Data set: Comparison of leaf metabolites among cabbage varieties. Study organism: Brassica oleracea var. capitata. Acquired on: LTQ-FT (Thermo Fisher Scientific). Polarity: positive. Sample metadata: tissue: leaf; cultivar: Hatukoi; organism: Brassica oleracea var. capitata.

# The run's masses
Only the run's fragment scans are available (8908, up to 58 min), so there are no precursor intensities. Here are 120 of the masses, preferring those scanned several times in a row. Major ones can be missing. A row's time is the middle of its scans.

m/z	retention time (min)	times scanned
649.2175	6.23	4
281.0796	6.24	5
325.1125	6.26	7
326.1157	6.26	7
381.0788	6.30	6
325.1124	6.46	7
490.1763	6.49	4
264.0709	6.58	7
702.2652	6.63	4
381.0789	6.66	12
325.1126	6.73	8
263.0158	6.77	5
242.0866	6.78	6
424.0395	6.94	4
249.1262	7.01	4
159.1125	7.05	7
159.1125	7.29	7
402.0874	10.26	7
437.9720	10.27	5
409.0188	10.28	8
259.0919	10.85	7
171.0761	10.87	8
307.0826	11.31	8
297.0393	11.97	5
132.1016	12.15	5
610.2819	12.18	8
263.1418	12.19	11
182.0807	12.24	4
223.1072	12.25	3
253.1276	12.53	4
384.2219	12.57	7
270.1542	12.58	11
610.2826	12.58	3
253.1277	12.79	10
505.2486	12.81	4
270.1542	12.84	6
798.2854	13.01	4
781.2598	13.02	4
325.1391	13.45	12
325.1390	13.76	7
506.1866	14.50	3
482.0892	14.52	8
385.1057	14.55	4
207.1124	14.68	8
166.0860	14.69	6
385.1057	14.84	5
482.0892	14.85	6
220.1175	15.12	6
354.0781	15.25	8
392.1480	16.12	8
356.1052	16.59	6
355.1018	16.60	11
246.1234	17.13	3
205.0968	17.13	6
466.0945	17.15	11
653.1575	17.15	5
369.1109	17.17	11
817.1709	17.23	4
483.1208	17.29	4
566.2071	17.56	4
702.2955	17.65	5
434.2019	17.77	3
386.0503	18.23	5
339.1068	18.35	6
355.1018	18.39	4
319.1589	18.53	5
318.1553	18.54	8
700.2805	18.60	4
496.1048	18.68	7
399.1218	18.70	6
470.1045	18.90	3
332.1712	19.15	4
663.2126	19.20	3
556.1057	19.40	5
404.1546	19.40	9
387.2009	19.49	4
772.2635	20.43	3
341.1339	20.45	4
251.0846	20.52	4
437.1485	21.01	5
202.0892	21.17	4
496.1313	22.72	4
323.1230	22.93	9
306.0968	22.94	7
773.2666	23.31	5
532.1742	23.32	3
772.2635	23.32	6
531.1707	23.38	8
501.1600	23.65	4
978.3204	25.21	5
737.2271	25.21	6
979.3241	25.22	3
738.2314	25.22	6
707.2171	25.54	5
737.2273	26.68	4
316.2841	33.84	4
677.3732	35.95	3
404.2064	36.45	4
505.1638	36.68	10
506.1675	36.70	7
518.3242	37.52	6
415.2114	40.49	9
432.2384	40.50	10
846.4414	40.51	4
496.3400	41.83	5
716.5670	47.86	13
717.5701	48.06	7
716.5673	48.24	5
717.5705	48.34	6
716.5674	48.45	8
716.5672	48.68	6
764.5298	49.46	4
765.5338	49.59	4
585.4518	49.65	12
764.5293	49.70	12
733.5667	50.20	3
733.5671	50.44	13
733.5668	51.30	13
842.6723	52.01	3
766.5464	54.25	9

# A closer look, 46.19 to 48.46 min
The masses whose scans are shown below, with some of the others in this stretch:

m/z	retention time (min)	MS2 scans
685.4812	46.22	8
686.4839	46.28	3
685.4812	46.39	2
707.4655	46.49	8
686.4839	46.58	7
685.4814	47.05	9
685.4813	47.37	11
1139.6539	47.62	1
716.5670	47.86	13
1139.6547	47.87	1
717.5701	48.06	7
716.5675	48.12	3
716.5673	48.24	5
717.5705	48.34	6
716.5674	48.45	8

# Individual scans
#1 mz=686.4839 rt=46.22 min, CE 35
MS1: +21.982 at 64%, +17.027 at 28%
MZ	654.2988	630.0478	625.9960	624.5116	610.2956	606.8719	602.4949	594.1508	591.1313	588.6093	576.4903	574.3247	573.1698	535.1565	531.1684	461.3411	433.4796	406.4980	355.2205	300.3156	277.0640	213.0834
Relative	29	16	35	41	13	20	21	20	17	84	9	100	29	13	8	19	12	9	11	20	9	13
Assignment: Best ion formula, uncertain: C38H70O8P+. What was isolated is the M+1 isotope of that ion.

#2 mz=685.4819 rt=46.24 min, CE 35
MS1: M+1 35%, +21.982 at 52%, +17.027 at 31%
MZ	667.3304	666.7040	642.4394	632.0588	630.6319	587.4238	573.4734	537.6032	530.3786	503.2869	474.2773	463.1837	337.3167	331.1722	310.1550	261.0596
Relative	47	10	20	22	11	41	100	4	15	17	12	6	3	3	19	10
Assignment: Best ion formula, uncertain: C38H70O8P+. A better scan would help confirm this.

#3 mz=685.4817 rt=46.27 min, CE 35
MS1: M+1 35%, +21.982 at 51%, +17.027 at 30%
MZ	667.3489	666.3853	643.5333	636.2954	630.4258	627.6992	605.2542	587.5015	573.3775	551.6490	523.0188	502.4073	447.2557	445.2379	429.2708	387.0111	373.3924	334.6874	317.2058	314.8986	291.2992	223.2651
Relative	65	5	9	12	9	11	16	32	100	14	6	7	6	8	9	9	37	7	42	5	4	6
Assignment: Best ion formula, uncertain: C38H70O8P+. A better scan would help confirm this. Some main peaks are unassigned, so the spectrum may be mixed.

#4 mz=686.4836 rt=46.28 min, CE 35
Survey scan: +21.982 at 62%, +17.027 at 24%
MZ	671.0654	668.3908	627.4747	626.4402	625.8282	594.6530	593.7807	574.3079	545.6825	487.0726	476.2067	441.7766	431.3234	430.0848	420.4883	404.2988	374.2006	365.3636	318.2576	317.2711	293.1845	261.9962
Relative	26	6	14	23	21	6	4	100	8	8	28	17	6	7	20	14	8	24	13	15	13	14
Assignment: Best ion formula, uncertain: C38H70O8P+. What was isolated is the M+1 isotope of that ion.

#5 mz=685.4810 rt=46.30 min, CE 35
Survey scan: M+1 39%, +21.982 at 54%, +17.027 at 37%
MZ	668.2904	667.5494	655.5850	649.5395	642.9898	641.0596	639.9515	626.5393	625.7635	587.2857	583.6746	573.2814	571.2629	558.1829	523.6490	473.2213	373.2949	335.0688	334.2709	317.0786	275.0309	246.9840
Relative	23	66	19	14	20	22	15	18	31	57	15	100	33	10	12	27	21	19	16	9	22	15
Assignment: Best ion formula, uncertain: C38H70O8P+. A better scan would help confirm this. Some main peaks are unassigned, so the spectrum may be mixed.

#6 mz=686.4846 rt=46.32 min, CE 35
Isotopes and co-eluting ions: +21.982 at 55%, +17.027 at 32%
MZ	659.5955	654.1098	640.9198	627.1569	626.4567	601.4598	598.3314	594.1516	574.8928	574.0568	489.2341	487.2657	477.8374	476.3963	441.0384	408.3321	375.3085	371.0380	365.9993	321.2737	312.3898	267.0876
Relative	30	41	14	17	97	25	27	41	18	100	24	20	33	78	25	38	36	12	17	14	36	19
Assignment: Best ion formula, uncertain: C38H70O8P+. What was isolated is the M+1 isotope of that ion.

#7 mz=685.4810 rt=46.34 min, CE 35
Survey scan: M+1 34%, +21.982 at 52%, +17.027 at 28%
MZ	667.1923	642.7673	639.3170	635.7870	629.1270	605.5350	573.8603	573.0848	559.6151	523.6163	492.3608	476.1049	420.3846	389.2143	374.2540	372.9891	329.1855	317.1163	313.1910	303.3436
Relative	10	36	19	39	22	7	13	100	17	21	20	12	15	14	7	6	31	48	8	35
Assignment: Best ion formula, uncertain: C38H70O8P+. A better scan would help confirm this. Some main peaks are unassigned, so the spectrum may be mixed.

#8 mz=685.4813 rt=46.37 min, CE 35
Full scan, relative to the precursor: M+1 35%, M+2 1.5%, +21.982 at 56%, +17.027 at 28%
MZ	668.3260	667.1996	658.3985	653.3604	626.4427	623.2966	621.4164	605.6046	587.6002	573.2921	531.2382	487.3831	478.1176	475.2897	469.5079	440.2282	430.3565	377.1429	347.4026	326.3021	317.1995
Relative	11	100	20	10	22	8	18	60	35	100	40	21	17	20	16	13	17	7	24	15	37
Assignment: Best ion formula, uncertain: C38H70O8P+. A better scan would help confirm this. Some main peaks are unassigned, so the spectrum may be mixed.

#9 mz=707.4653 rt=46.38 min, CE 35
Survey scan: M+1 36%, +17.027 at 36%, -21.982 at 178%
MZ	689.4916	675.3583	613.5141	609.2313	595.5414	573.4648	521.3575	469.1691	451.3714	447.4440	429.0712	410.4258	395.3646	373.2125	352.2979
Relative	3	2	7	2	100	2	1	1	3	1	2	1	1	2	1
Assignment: Best ion formula, uncertain: C38H69NaO8P+. This ion alone may not settle the call. Some main peaks are unassigned, so the spectrum may be mixed.

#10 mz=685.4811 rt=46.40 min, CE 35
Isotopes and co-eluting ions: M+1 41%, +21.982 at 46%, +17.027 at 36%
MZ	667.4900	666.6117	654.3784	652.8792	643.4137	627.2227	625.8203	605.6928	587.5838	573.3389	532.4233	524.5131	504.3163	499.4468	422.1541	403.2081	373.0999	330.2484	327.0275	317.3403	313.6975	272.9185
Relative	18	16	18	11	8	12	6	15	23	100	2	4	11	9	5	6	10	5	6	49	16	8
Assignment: Best ion formula, uncertain: C38H70O8P+. A better scan would help confirm this. Some main peaks are unassigned, so the spectrum may be mixed.

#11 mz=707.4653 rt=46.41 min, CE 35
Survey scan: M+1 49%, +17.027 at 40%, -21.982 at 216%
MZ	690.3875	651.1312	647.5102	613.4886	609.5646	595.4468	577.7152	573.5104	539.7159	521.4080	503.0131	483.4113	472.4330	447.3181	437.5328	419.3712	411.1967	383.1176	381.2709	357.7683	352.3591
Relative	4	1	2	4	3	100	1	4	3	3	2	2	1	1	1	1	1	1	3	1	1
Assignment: Tentatively the lipid PA 35:3 (C38H69O8P, [M+Na]+). This ion alone may not settle the call. Estimated probability 0.67.

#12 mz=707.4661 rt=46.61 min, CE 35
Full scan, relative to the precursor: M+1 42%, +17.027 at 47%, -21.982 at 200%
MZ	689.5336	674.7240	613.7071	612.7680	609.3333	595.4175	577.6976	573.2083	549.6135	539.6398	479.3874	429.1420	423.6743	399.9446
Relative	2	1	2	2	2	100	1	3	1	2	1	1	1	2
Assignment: Best ion formula, uncertain: C38H69NaO8P+. This ion alone may not settle the call.

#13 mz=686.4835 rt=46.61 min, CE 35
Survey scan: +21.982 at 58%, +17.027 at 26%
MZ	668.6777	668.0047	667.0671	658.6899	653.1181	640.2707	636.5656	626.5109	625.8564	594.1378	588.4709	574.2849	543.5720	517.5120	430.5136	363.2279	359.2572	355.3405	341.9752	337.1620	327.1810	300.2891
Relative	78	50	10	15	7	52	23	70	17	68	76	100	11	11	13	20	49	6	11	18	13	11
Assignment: Best ion formula, uncertain: C38H70O8P+. What was isolated is the M+1 isotope of that ion.

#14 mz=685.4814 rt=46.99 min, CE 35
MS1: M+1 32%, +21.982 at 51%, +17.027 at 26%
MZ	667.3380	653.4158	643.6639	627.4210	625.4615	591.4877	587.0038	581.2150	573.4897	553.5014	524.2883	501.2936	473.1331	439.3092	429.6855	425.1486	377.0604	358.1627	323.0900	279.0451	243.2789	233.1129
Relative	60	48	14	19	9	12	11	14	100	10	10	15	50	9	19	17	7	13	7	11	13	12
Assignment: Best ion formula, uncertain: C38H70O8P+. Some main peaks are unassigned, so the spectrum may be mixed.

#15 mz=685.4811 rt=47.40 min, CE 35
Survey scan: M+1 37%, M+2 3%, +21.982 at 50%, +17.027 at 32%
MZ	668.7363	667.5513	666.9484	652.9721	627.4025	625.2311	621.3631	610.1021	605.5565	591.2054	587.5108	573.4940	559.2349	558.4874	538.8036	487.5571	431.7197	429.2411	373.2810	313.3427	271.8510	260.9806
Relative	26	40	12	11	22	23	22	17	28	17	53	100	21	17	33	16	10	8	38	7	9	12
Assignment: Best ion formula, uncertain: C38H70O8P+. Some main peaks are unassigned, so the spectrum may be mixed.

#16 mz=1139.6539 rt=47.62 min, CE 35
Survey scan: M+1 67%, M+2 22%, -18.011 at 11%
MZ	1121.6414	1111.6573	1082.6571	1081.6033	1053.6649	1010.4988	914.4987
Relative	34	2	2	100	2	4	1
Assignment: [M+K]+ of C60H92N8O11; probably Aureobasidin A, CCC(C)C1NC(=O)C2CCCN2C(=O)C(Cc2ccccc2)N(C)C(=O)C(Cc2ccccc2)NC(=O)C(C(C)C)N(C)C(=O)C(C(C)CC)OC(=O)C(C(C)(C)O)N(C)C(=O)C(CC(C)C)NC(=O)C(C(C)C)N(C)C1=O or a near isomer. This ion alone may not settle the call. Estimated probability 0.78.
Peaks: m/z 1121.6414 C60H90KN8O10+ (loss of H2O); m/z 1010.4988 C52H73KN7O11+ (loss of C8H19N)

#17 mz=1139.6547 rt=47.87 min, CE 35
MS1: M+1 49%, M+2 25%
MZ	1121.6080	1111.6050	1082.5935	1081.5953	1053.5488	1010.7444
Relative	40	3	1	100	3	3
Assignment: Tentatively Aureobasidin A, CCC(C)C1NC(=O)C2CCCN2C(=O)C(Cc2ccccc2)N(C)C(=O)C(Cc2ccccc2)NC(=O)C(C(C)C)N(C)C(=O)C(C(C)CC)OC(=O)C(C(C)(C)O)N(C)C(=O)C(CC(C)C)NC(=O)C(C(C)C)N(C)C1=O or a related isomer (C60H92N8O11, [M+K]+). This ion alone may not settle the call. Estimated probability 0.51.
Peaks: m/z 1081.5953 C58H86KN6O11+ (loss of C2H6N2)

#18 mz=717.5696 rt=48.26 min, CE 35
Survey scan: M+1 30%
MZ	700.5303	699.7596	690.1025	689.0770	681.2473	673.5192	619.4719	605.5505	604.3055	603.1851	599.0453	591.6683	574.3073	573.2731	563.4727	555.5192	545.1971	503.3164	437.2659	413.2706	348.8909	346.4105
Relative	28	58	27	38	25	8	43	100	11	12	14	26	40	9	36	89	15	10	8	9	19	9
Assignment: Tentatively the lipid HexCer 34:1;O3 (C40H77NO9, [M+H]+). What was isolated is the M+1 isotope of that ion. Estimated probability 0.64.

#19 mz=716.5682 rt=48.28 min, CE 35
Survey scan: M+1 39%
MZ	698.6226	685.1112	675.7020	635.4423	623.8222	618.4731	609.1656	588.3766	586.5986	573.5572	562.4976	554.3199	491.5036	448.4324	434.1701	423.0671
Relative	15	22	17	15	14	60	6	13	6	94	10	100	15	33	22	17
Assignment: Best ion formula, uncertain: C40H78NO9+. A better scan would help confirm this. Some main peaks are unassigned, so the spectrum may be mixed.

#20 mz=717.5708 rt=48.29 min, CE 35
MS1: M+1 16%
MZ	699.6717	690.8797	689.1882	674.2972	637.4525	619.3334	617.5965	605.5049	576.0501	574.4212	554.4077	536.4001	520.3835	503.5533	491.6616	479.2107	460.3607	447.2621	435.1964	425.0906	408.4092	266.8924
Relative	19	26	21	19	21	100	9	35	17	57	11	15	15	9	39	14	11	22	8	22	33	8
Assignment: Best ion formula, uncertain: C40H78NO9+. What was isolated is the M+1 isotope of that ion.

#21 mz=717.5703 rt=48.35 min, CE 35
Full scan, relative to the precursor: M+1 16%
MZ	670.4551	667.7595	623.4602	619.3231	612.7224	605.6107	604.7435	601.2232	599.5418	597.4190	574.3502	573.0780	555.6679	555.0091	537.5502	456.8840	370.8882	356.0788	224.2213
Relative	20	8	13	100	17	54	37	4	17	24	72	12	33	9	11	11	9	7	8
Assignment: Best ion formula, uncertain: C40H78NO9+. What was isolated is the M+1 isotope of that ion.

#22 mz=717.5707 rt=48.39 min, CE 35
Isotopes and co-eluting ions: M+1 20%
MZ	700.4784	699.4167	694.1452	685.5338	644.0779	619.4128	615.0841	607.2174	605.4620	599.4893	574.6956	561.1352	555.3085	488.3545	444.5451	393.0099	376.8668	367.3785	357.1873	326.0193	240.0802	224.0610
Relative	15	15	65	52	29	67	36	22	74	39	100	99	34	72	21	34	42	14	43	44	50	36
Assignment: Best ion formula, uncertain: C40H78NO9+. What was isolated is the M+1 isotope of that ion.

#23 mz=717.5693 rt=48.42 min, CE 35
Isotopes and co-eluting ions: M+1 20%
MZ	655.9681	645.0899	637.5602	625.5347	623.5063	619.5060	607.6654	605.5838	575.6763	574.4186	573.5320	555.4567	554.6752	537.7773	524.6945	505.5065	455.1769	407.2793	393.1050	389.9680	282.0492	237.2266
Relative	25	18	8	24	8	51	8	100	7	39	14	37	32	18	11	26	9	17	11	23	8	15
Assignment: Best ion formula, uncertain: C40H78NO9+. What was isolated is the M+1 isotope of that ion.

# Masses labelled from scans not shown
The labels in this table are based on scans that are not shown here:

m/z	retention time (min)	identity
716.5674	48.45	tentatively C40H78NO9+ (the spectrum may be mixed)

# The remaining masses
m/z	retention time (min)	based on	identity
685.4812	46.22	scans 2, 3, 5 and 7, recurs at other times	tentatively C38H70O8P+ (perhaps background, or a peak's tail)
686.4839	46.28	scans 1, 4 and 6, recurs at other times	perhaps an isotope peak of C38H70O8P+ (perhaps background, or a peak's tail)
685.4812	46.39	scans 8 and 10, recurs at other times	tentatively C38H70O8P+ (the spectrum may be mixed) (perhaps background, or a peak's tail)
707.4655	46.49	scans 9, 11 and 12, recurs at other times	tentatively PA 35:3, C38H69O8P [M+Na]+ (perhaps background, or a peak's tail)
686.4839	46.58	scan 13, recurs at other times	perhaps an isotope peak of C38H70O8P+ (perhaps background, or a peak's tail)
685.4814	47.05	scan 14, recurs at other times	tentatively C38H70O8P+ (the spectrum may be mixed) (perhaps background, or a peak's tail)
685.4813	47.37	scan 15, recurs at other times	tentatively C38H70O8P+ (the spectrum may be mixed) (perhaps background, or a peak's tail)
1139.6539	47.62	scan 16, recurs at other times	likely Aureobasidin A or an isomer, C60H92N8O11 [M+K]+ (perhaps background, or a peak's tail)
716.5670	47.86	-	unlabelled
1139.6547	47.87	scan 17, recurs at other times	tentatively Aureobasidin A or an isomer, C60H92N8O11 [M+K]+ (perhaps background, or a peak's tail)
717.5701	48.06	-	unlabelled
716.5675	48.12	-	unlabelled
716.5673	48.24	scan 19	tentatively C40H78NO9+ (the spectrum may be mixed)
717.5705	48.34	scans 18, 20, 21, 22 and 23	perhaps an isotope peak of C40H78NO9+